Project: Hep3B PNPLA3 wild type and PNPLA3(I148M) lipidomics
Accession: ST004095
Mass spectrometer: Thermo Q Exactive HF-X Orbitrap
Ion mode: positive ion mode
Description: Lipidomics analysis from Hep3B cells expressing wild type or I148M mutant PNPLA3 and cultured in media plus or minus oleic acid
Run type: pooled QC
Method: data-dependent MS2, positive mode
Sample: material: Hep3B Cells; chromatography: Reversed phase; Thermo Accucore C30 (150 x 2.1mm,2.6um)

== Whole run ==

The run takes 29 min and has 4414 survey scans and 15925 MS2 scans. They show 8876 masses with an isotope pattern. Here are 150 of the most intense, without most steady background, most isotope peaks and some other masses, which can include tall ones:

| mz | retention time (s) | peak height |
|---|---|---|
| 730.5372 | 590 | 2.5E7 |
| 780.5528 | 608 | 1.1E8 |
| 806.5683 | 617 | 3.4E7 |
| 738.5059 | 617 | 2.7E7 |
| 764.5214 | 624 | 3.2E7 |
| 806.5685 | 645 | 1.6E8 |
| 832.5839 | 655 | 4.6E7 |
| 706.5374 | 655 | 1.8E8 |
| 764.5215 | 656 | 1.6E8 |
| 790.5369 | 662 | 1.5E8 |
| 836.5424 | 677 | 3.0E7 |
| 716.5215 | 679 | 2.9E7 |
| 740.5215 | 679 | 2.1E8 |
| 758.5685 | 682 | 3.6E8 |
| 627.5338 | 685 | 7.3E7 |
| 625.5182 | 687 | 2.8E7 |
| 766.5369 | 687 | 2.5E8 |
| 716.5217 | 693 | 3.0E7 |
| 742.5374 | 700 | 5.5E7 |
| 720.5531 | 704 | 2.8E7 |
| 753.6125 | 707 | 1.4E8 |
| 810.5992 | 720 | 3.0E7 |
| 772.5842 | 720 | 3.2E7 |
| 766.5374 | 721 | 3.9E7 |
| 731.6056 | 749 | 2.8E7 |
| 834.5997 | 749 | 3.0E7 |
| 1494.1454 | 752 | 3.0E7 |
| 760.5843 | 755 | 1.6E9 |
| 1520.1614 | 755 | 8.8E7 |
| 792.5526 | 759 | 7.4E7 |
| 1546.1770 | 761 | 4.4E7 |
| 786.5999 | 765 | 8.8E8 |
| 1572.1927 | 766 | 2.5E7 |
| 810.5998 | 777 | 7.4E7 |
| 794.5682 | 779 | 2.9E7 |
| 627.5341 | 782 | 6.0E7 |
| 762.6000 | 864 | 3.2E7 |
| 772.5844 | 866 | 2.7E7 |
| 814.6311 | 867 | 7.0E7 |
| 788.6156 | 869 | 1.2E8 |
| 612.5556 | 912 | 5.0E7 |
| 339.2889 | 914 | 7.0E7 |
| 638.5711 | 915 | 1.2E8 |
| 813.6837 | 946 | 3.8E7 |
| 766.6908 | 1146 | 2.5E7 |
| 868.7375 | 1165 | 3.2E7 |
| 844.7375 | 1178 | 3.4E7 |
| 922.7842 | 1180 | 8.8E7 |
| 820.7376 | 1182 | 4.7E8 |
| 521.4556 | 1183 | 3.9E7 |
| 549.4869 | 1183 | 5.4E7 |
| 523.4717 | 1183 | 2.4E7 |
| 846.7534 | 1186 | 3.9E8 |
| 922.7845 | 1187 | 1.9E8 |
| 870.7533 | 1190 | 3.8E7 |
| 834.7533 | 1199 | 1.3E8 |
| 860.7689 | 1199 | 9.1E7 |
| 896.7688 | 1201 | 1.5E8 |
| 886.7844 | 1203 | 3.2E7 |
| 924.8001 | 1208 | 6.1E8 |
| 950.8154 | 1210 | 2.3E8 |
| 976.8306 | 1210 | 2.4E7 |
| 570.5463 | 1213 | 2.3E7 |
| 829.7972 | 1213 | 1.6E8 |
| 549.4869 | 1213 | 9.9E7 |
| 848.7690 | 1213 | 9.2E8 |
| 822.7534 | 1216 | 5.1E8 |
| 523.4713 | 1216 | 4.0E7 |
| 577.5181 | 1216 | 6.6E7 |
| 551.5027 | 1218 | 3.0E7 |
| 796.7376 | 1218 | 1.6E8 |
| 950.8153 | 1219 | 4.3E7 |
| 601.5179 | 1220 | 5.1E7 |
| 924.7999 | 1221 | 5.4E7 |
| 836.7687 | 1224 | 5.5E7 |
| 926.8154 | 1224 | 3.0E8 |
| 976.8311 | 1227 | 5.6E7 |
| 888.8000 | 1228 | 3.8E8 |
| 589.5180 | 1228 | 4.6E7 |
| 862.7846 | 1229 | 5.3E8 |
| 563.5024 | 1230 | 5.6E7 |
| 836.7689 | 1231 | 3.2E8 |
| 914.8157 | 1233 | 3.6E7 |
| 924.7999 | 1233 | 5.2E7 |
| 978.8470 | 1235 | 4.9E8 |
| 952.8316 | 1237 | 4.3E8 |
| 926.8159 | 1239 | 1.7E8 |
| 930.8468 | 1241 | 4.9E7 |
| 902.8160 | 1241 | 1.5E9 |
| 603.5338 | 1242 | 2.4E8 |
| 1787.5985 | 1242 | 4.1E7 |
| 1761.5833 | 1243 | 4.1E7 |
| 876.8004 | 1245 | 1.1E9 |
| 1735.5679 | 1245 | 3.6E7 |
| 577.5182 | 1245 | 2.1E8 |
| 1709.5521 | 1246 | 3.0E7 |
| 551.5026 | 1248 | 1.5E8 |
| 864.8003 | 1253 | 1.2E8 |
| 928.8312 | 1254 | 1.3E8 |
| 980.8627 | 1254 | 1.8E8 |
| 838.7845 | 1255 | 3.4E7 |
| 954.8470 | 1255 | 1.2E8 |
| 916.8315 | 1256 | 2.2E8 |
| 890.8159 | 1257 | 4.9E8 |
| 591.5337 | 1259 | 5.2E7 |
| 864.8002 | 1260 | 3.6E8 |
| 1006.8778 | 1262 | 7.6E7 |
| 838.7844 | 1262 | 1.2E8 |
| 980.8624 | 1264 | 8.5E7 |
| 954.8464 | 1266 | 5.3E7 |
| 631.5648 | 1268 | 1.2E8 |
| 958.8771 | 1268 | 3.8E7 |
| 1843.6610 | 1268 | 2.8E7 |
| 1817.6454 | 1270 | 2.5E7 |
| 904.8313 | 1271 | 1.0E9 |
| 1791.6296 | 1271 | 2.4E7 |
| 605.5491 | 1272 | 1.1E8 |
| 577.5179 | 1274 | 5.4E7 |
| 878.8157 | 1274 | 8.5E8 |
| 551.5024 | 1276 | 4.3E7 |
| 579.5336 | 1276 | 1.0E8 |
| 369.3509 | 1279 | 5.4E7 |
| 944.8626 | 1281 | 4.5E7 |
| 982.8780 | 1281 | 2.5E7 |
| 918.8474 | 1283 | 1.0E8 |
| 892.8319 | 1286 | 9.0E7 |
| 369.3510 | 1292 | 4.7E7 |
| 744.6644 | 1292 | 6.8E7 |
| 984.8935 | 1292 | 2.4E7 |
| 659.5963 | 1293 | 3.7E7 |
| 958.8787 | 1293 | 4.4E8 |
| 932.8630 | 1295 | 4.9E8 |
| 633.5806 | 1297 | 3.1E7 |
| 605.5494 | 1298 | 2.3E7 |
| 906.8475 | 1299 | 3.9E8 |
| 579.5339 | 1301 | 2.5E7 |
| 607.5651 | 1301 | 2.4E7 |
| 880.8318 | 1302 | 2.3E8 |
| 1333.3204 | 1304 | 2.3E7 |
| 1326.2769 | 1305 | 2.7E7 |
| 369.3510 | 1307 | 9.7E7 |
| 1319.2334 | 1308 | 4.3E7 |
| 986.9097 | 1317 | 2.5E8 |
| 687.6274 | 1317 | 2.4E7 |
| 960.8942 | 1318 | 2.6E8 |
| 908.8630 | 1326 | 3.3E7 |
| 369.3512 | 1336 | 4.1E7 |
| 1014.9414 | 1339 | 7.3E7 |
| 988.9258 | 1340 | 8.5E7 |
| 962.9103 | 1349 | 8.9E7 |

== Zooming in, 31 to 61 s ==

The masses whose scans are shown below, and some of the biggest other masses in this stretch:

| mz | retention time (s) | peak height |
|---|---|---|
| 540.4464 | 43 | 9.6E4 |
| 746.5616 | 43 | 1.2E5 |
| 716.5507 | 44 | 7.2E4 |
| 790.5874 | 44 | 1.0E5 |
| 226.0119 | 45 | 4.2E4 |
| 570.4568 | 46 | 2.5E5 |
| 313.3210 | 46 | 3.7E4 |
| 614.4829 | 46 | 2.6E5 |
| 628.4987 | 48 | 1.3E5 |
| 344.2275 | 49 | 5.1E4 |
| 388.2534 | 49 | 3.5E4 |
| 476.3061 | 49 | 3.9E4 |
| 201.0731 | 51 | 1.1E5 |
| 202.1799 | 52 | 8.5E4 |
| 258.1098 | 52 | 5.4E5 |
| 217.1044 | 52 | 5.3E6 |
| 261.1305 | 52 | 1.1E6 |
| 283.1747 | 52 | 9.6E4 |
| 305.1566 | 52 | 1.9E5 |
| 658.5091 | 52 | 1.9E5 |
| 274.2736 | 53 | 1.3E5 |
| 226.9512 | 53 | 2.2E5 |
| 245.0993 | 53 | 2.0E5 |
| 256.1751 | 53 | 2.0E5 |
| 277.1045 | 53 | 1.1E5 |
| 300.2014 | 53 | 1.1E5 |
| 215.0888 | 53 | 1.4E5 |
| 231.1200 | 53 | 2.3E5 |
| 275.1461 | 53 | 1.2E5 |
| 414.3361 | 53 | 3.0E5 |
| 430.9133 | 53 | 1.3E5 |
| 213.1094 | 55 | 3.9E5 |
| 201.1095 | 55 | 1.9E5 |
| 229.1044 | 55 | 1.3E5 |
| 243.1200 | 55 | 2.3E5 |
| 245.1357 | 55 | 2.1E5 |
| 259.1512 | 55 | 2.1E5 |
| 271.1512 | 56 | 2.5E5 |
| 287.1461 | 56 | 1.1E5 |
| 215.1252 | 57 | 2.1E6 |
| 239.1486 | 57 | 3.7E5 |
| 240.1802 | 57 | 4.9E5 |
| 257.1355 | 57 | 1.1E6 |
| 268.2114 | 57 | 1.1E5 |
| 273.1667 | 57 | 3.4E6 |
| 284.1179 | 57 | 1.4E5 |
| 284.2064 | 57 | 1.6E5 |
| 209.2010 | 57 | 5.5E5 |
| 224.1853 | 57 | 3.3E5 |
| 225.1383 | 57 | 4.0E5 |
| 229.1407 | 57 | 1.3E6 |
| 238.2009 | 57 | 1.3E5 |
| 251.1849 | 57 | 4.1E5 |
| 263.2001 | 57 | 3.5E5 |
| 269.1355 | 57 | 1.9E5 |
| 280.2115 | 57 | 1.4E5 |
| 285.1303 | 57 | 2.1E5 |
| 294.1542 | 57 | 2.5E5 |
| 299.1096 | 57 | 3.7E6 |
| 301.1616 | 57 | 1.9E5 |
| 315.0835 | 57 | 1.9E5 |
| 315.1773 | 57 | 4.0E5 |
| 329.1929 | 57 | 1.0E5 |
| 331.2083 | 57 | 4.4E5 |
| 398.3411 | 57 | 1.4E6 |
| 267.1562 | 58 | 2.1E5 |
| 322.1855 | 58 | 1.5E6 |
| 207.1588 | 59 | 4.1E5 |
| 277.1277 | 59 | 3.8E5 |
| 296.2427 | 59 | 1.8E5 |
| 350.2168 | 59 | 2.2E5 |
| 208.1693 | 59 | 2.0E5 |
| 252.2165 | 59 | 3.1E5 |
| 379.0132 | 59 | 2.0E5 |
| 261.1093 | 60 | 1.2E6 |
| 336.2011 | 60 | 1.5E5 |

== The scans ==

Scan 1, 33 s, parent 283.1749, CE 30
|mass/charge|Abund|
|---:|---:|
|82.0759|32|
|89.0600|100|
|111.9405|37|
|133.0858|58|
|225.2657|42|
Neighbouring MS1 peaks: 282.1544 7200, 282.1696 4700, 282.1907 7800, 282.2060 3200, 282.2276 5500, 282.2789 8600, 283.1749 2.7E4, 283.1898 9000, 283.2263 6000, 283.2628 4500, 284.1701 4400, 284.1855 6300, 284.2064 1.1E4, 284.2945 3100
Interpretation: [M+H]+ of C12H26O7; a weak lead is Hexaethylene glycol, OCCOCCOCCOCCOCCOCCO or something close to it. Class: Organooxygen compounds.
Assigned peaks:
  89.0600: C4H9O2+ (loss of C8H18O5)
  133.0858: C6H13O3+ (loss of C6H14O4)
Ranked candidates for C12H26O7 [M+H]+:
  Hexaethylene glycol, OCCOCCOCCOCCOCCOCCO (0.32)
  other (0.68)

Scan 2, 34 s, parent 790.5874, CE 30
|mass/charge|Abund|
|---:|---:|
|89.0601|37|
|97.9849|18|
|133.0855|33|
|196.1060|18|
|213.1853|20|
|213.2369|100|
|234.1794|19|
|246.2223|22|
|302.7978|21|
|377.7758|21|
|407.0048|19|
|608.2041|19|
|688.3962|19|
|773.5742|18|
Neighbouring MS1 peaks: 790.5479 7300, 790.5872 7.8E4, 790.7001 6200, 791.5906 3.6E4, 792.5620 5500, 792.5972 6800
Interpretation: Ion formula probably C39H84NO14+. The call may need more than this one scan. Much of the strong signal is not assigned to this ion.

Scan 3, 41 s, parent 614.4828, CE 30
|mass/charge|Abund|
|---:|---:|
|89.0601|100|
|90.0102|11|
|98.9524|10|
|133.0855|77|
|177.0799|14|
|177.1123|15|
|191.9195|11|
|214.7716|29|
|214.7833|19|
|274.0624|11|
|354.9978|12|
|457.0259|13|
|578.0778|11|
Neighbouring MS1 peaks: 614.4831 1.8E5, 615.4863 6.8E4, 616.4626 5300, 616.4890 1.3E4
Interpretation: C31H68NO10+; most likely C31H64O10 as [M+NH4]+. No structure assigned.
Assigned peaks:
  89.0601: C4H9O2+
  133.0855: C6H13O3+
  177.1123: C8H17O4+
Ranked candidates for C31H64O10 [M+NH4]+:
  CCCCCCCCCCCCCOCCOCCOCCOCCOCCOCCOCCOCCOCCO (0.17)
  CCCCCCCOCCOCCOCCOCCOCCOCCOCCOCCOCCOCCCCCC (0.03)
  other (0.80)

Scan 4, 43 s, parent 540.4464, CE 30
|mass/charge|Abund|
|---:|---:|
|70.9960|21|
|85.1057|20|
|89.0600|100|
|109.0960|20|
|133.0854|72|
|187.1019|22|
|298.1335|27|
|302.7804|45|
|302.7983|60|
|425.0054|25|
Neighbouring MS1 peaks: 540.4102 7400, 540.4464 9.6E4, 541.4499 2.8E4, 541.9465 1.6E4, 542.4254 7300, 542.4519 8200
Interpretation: Ion formula probably C28H62NO8+. Much of the strong signal is not assigned to this ion.

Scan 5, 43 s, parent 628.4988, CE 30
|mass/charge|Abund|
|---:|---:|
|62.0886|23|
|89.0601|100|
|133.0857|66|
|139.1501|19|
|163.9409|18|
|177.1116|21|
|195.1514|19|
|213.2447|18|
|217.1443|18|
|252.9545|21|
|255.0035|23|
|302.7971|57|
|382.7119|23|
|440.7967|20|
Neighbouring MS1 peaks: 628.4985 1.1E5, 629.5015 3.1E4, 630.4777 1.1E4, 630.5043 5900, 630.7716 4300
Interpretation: C32H70NO10+; most likely C32H66O10 as [M+NH4]+. No structure assigned.
Assigned peaks:
  89.0601: C4H9O2+
  133.0857: C6H13O3+
  177.1116: C8H17O4+
  217.1443: C11H21O4+
Ranked candidates for C32H66O10 [M+NH4]+:
  CCCCCCCCCCCCCCOCCOCCOCCOCCOCCOCCOCCOCCOCCO (0.46)
  CCCCCCCCOCCOCCOCCOCCOCCOCCOCCOCCOCCOCCCCCC (0.11)
  CCCCCCCOCCOCCOCCOCCOCCOCCOCCOCCOCCOCCCCCCC (0.11)
  CCCCCCCCCCOCCOCCOCCOCCOCCOCCOCCOCCOCCOCCCC (0.03)
  other (0.29)

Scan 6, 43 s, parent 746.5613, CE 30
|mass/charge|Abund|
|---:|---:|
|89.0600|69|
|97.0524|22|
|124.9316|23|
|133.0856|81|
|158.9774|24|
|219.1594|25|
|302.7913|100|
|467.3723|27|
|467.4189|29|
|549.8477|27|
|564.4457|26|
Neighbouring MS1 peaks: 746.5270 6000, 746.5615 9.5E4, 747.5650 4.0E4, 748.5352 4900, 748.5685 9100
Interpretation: Ion formula probably C37H80NO13+.

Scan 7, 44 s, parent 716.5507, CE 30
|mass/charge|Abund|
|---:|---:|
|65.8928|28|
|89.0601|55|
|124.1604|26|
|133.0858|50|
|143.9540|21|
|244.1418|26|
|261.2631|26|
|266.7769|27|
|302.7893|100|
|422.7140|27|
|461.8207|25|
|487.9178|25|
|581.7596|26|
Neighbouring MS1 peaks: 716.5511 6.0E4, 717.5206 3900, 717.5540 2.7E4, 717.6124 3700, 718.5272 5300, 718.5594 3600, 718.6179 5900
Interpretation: No formula scored well. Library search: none.

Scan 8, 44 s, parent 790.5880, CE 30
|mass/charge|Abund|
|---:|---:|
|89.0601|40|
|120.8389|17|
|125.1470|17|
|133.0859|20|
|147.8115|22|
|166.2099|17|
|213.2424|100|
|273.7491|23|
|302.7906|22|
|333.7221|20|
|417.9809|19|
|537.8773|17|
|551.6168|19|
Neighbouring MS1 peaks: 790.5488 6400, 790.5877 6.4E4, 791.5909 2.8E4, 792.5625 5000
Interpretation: No formula scored well. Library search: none.

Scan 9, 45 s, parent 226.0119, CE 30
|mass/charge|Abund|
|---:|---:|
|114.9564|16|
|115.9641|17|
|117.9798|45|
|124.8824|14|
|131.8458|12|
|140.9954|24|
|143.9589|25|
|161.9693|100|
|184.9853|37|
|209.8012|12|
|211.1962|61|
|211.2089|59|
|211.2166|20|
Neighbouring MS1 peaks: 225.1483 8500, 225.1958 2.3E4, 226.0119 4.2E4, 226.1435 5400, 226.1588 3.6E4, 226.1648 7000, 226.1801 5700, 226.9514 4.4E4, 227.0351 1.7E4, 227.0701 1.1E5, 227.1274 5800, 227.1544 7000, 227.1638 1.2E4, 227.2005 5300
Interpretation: Likely inorganic or metal-containing ion. The spectrum may be mixed.

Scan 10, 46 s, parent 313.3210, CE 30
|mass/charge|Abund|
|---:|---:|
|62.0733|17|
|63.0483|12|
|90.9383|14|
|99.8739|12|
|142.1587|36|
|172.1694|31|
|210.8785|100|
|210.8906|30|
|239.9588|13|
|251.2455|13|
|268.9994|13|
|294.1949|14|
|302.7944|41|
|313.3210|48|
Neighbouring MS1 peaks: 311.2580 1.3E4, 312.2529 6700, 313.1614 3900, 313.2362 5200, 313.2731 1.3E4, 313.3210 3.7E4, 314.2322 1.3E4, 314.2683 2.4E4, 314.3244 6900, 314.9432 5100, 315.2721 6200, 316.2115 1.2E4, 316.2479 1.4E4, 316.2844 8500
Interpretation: Ion formula probably C19H41N2O+. This scan alone may not settle the call. Much of the strong signal is not assigned to this ion.

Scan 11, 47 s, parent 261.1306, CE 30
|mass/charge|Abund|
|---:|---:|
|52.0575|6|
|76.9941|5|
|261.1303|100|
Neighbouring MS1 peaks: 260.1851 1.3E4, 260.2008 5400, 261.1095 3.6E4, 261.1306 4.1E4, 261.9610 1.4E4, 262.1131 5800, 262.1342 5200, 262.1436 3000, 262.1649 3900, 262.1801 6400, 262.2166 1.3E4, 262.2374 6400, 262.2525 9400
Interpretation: Composition C10H22NaO6+; not identified further. Another ion of the same compound would help confirm this. The spectrum may be mixed.

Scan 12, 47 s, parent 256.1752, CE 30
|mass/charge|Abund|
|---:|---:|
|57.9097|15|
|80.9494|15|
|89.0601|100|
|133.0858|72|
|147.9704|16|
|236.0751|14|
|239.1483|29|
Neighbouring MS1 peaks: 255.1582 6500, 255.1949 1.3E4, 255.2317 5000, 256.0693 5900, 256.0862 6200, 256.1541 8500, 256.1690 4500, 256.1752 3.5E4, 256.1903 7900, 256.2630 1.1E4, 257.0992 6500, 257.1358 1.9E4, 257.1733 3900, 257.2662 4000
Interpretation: Appears at about the same time as scan 11, and the two masses fit one molecule, C10H22O6, as [M+Na]+ there and [M+NH4]+ here. [M+NH4]+ of C10H22O6, probably pentaethylene glycol, OCCOCCOCCOCCOCCO. Class: Organooxygen compounds. The spectrum may be mixed.
Assigned peaks:
  89.0601: C4H9O2+ (*CCOCCO)
  133.0858: C6H13O3+ (*CCOCCOCCO)
Ranked candidates for C10H22O6 [M+NH4]+:
  pentaethylene glycol, OCCOCCOCCOCCOCCO (0.87)
  other (0.13)

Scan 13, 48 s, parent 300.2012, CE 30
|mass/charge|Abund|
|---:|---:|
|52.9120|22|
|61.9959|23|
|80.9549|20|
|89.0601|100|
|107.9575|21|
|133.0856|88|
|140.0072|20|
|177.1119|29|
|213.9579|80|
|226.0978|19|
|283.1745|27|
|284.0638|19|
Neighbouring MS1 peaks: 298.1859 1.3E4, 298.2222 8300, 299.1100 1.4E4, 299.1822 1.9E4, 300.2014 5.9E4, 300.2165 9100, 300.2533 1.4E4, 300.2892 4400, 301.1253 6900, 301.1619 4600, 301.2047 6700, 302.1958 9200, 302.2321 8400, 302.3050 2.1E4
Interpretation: This mass peaks at the same time as that of scan 1, and the two masses fit one molecule, C12H26O7, as [M+H]+ there and [M+NH4]+ here. So this ion is probably C12H30NO7+.

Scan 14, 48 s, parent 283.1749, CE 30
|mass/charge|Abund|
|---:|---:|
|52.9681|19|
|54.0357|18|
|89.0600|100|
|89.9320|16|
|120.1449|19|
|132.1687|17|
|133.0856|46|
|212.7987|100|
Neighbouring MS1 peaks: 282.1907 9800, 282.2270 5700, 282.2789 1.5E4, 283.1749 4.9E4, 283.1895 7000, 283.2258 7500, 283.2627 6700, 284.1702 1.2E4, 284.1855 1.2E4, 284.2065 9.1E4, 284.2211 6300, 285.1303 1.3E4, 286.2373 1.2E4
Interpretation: [M+H]+ of C12H26O7; best candidate, uncertain: Hexaethylene glycol, OCCOCCOCCOCCOCCOCCO. Much of the strong signal is not assigned to this ion.

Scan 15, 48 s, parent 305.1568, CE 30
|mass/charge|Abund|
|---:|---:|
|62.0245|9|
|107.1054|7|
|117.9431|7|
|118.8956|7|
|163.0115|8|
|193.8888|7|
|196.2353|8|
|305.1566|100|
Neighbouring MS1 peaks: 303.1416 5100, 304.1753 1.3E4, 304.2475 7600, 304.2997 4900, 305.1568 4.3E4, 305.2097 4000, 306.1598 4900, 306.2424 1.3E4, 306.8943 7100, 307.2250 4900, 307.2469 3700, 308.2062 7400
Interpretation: This mass peaks at the same time as that of scan 1, and the two masses fit one molecule, C12H26O7, as [M+H]+ there and [M+Na]+ here. That would make the ion C12H26NaO7+.

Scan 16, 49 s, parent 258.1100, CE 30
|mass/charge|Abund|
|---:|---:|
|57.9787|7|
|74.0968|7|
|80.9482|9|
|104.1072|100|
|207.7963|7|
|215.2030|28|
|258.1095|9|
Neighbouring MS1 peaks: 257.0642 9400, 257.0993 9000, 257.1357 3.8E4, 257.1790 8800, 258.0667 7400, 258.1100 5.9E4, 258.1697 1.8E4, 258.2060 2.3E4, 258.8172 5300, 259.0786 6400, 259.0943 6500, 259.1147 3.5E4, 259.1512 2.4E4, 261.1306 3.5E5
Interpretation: No formula scored well. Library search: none.

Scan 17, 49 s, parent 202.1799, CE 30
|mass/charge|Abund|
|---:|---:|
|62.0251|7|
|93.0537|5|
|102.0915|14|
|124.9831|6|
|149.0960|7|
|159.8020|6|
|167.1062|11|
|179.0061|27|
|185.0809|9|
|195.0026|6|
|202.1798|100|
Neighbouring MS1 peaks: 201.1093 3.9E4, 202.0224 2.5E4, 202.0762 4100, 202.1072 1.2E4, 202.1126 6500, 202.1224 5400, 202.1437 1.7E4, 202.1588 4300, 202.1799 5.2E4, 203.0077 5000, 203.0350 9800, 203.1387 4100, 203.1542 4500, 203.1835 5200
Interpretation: Ion formula probably C11H24NO2+. The call may need more than this one scan. The spectrum may be mixed.

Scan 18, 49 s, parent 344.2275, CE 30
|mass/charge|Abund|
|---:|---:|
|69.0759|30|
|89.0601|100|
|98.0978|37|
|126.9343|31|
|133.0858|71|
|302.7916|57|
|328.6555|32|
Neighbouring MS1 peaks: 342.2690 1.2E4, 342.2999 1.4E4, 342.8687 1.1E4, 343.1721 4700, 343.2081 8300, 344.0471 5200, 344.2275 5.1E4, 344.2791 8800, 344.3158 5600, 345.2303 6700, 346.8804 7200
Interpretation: [M+NH4]+ of C14H30O8; best candidate, uncertain: heptaethylene glycol, OCCOCCOCCOCCOCCOCCOCCO.

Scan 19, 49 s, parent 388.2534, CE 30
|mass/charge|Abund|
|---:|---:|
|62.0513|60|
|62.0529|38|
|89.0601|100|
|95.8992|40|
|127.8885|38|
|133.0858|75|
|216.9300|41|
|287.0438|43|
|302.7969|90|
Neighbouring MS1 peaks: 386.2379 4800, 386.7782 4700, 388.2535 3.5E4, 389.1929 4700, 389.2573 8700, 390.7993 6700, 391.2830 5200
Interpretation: [M+NH4]+ of C16H34O9, probably Octaethylene glycol, OCCOCCOCCOCCOCCOCCOCCOCCO. Much of the strong signal is not assigned to this ion.

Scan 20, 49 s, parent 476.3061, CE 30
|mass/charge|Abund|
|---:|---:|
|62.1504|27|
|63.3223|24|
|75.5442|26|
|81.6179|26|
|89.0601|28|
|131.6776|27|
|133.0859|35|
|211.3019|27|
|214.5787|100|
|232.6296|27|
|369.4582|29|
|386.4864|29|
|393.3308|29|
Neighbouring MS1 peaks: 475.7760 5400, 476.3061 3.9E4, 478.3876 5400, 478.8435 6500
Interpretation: Ion formula probably C20H46NO11+. Much of the strong signal is not assigned to this ion.

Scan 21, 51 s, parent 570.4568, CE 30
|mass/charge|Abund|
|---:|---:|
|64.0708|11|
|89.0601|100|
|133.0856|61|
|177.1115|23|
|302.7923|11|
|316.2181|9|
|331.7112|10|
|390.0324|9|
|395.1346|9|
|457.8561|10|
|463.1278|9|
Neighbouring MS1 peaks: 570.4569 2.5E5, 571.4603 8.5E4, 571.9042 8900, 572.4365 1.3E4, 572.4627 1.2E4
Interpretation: Ion formula probably C29H64NO9+. The call may need more than this one scan.
Assigned peaks:
  89.0601: C4H9O2+
  133.0856: C6H13O3+

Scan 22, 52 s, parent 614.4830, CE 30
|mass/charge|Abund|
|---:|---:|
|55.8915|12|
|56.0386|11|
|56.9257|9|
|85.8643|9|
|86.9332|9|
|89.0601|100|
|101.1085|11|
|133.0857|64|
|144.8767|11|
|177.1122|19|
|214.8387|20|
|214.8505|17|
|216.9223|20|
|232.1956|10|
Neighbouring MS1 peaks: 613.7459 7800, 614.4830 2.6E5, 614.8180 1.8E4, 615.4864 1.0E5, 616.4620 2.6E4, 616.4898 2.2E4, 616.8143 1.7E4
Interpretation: C31H68NO10+; most likely C31H64O10 as [M+NH4]+. No structure assigned.
Assigned peaks:
  89.0601: C4H9O2+
  133.0857: C6H13O3+
  177.1122: C8H17O4+
Ranked candidates for C31H64O10 [M+NH4]+:
  CCCCCCCCCCCCCOCCOCCOCCOCCOCCOCCOCCOCCOCCO (0.17)
  CCCCCCCOCCOCCOCCOCCOCCOCCOCCOCCOCCOCCCCCC (0.04)
  other (0.79)

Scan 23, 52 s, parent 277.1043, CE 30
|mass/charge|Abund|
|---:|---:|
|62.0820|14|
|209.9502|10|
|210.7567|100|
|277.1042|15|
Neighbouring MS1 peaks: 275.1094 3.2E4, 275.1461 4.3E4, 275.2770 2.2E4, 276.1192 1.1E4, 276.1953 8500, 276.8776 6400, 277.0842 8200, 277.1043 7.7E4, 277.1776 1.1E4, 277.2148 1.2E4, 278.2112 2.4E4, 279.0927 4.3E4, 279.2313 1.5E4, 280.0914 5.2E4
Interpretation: Comes out with scan 12, and together they fit one molecule, C10H22O6, as [M+NH4]+ there and [M+K]+ here. That would make the ion C10H22KO6+.

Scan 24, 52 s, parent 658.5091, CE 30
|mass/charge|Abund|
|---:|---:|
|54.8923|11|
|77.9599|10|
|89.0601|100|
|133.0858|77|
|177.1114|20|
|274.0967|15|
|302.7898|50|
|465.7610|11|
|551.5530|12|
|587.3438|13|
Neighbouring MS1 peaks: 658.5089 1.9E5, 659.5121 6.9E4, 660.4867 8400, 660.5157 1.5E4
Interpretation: Ion formula probably C33H72NO11+. This scan alone may not settle the call.
Assigned peaks:
  89.0601: C4H9O2+
  133.0858: C6H13O3+
Ranked candidates for C33H68O11 [M+NH4]+:
  C13-Alcohol-10-ethoxylate, CCCCCCCCCCCCCOCCOCCOCCOCCOCCOCCOCCOCCOCCOCCO (0.19)
  other (0.81)

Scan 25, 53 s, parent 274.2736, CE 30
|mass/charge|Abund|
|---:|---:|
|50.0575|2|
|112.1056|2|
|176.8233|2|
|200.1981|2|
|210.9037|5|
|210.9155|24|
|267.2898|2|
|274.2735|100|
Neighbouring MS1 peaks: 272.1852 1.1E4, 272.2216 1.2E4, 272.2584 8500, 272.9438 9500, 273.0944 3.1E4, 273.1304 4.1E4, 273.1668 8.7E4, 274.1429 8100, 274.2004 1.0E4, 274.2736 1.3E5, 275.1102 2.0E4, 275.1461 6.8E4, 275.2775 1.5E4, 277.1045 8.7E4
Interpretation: Ion formula probably C16H36NO2+. This scan alone may not settle the call.

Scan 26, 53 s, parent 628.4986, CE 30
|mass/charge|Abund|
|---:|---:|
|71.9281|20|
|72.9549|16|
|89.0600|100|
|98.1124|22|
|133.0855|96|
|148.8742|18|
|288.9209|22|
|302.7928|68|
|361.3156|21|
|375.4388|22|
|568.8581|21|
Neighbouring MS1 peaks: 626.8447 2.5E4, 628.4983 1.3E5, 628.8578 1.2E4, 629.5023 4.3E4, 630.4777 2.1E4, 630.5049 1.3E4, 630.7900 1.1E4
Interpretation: Ion formula probably C32H70NO10+.

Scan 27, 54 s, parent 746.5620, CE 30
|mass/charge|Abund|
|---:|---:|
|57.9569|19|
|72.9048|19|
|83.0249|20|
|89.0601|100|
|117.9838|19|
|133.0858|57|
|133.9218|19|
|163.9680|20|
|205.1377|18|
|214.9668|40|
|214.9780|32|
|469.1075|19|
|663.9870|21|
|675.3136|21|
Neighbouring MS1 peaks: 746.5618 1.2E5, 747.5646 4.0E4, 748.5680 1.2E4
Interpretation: No formula scored well. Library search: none.

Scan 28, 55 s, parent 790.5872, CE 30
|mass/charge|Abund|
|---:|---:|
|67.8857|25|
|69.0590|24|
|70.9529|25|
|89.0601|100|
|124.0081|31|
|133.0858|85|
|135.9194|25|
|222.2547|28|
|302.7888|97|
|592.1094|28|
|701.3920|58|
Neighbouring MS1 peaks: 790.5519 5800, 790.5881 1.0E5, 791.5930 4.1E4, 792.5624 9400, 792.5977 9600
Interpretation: No formula scored well. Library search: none.

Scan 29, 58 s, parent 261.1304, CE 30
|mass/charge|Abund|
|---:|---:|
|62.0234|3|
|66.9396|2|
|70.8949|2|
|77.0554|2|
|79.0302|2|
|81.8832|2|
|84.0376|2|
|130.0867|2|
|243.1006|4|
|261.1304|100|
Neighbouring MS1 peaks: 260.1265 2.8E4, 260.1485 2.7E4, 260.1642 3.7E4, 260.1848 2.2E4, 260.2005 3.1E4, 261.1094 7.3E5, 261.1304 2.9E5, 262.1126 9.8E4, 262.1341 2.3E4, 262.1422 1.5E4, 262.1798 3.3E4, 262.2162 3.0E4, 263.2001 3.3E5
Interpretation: Appears at about the same time as scan 12, and the two masses fit one molecule, C10H22O6, as [M+NH4]+ there and [M+Na]+ here. The ion is then C10H22NaO6+.

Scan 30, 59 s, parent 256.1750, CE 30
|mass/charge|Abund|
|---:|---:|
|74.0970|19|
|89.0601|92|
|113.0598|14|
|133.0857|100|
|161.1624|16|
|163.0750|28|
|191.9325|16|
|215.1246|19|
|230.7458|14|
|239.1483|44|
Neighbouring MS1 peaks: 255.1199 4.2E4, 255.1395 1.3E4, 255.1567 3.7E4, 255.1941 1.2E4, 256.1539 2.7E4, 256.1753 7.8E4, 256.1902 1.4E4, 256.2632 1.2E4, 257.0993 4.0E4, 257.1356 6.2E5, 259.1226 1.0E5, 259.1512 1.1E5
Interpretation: Elutes with scan 11, and together they fit one molecule, C10H22O6, as [M+Na]+ there and [M+NH4]+ here. [M+NH4]+ of C10H22O6; best candidate, uncertain: pentaethylene glycol, OCCOCCOCCOCCOCCO. Class: Organooxygen compounds.
Assigned peaks:
  89.0601: C4H9O2+
  113.0598: C6H9O2+
  133.0857: C6H13O3+
Ranked candidates for C10H22O6 [M+NH4]+:
  pentaethylene glycol, OCCOCCOCCOCCOCCO (0.61)
  other (0.39)

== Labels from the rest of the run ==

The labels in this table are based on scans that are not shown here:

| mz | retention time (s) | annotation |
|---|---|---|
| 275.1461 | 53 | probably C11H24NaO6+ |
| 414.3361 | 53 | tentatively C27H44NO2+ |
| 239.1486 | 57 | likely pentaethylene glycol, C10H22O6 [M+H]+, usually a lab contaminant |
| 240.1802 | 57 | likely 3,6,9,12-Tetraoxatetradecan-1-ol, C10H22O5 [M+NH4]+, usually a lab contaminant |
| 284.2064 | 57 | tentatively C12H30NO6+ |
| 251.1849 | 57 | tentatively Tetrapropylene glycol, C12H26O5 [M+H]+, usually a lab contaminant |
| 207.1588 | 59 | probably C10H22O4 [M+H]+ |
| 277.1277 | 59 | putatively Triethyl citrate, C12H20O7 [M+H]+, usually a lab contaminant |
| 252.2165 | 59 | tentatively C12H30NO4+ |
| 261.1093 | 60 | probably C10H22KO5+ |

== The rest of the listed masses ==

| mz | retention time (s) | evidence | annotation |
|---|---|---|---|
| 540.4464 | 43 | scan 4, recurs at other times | tentatively C28H62NO8+ (the spectrum may be mixed) (perhaps background, or a peak's tail) |
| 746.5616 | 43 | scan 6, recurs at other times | tentatively C37H80NO13+ (perhaps background, or a peak's tail) |
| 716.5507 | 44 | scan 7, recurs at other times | unassigned (perhaps background, or a peak's tail) |
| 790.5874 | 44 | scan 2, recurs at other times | tentatively C39H84NO14+ (the spectrum may be mixed) (perhaps background, or a peak's tail) |
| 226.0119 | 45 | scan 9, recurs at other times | probably an inorganic or metal-containing ion (perhaps background, or a peak's tail) |
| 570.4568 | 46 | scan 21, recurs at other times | tentatively C29H64NO9+ (perhaps background, or a peak's tail) |
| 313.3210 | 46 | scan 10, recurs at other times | tentatively C19H41N2O+ (the spectrum may be mixed) (perhaps background, or a peak's tail) |
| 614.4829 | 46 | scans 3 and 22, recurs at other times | probably C31H64O10 [M+NH4]+ (perhaps background, or a peak's tail) |
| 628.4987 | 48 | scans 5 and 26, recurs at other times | probably C32H66O10 [M+NH4]+ (perhaps background, or a peak's tail) |
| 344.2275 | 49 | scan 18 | tentatively heptaethylene glycol, C14H30O8 [M+NH4]+, usually a lab contaminant |
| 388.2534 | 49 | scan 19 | likely Octaethylene glycol, C16H34O9 [M+NH4]+ (the spectrum may be mixed), usually a lab contaminant |
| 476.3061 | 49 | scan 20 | tentatively C20H46NO11+ (the spectrum may be mixed) |
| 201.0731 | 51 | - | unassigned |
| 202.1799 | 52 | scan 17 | tentatively C11H24NO2+ (the spectrum may be mixed) |
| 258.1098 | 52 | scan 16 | unassigned |
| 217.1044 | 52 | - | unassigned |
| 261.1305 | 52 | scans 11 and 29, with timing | probably [M+Na]+ of the molecule that gives 256.1751 (likely pentaethylene glycol), usually a lab contaminant |
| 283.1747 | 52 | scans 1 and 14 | tentatively Hexaethylene glycol or an isomer, C12H26O7 [M+H]+, usually a lab contaminant |
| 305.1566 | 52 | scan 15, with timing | probably [M+Na]+ of the molecule that gives 283.1747 (tentatively Hexaethylene glycol or an isomer), usually a lab contaminant |
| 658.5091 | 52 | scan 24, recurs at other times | tentatively C33H72NO11+ (perhaps background, or a peak's tail) |
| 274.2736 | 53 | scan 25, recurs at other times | tentatively C16H36NO2+ (perhaps background, or a peak's tail) |
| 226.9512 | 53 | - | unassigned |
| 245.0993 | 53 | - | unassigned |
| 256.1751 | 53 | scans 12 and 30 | likely pentaethylene glycol, C10H22O6 [M+NH4]+ (the spectrum may be mixed), usually a lab contaminant |
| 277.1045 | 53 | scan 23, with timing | probably [M+K]+ of the molecule that gives 256.1751 (likely pentaethylene glycol), usually a lab contaminant |
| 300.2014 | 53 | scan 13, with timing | probably [M+NH4]+ of the molecule that gives 283.1747 (tentatively Hexaethylene glycol or an isomer), usually a lab contaminant |
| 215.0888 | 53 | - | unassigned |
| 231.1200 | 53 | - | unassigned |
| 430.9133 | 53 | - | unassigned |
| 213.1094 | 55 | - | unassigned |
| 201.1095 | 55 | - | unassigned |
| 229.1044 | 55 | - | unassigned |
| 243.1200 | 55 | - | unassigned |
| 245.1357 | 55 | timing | probably [M+Na]+ of the molecule that gives 240.1802 (likely 3,6,9,12-Tetraoxatetradecan-1-ol), usually a lab contaminant |
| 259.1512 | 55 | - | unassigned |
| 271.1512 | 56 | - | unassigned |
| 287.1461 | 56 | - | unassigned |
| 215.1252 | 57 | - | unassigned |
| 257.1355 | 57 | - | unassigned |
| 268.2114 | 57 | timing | probably [M+NH4]+ of the molecule that gives 251.1849 (tentatively Tetrapropylene glycol), usually a lab contaminant |
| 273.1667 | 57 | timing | probably [M+Na]+ of the molecule that gives 251.1849 (tentatively Tetrapropylene glycol), usually a lab contaminant |
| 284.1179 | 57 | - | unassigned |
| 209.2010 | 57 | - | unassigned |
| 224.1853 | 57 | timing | probably [M+NH4]+ of the molecule that gives 207.1588 (C10H22O4) |
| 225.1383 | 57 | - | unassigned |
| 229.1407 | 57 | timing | probably [M+Na]+ of the molecule that gives 207.1588 (C10H22O4) |
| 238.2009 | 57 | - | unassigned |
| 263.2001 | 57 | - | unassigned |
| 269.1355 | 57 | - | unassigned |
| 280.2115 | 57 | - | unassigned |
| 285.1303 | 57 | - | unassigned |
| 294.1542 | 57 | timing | probably [M+NH4]+ of the molecule that gives 277.1277 (putatively Triethyl citrate), usually a lab contaminant |
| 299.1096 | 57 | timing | probably [M+Na]+ of the molecule that gives 277.1277 (putatively Triethyl citrate), usually a lab contaminant |
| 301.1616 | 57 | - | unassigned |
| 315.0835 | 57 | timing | probably [M+K]+ of the molecule that gives 277.1277 (putatively Triethyl citrate), usually a lab contaminant |
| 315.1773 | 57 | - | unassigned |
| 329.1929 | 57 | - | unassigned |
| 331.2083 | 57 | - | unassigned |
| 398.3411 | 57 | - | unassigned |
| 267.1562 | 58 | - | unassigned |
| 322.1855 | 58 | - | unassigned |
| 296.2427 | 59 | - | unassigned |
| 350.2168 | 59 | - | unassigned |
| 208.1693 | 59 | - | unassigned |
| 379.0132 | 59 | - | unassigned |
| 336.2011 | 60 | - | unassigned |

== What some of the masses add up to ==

- At 52 s, 3 masses probably come from one molecule, tentatively Hexaethylene glycol or an isomer (C12H26O7), usually a lab contaminant: 283.1747 [M+H]+, 305.1566 [M+Na]+ and 300.2014 [M+NH4]+.
- At 53 s, 3 masses probably come from one molecule, likely pentaethylene glycol (C10H22O6), usually a lab contaminant: 256.1751 [M+NH4]+, 261.1305 [M+Na]+ and 277.1045 [M+K]+.
- At 57 s, 2 masses probably come from one molecule, likely 3,6,9,12-Tetraoxatetradecan-1-ol (C10H22O5), usually a lab contaminant: 240.1802 [M+NH4]+ and 245.1357 [M+Na]+.
- At 57 s, 3 masses probably come from one molecule, tentatively Tetrapropylene glycol (C12H26O5), usually a lab contaminant: 251.1849 [M+H]+, 273.1667 [M+Na]+ and 268.2114 [M+NH4]+.
- At 59 s, 4 masses probably come from one molecule, putatively Triethyl citrate (C12H20O7), usually a lab contaminant: 277.1277 [M+H]+, 299.1096 [M+Na]+, 294.1542 [M+NH4]+ and 315.0835 [M+K]+.
- At 59 s, 3 masses probably come from one molecule, C10H22O4: 207.1588 [M+H]+, 229.1407 [M+Na]+ and 224.1853 [M+NH4]+.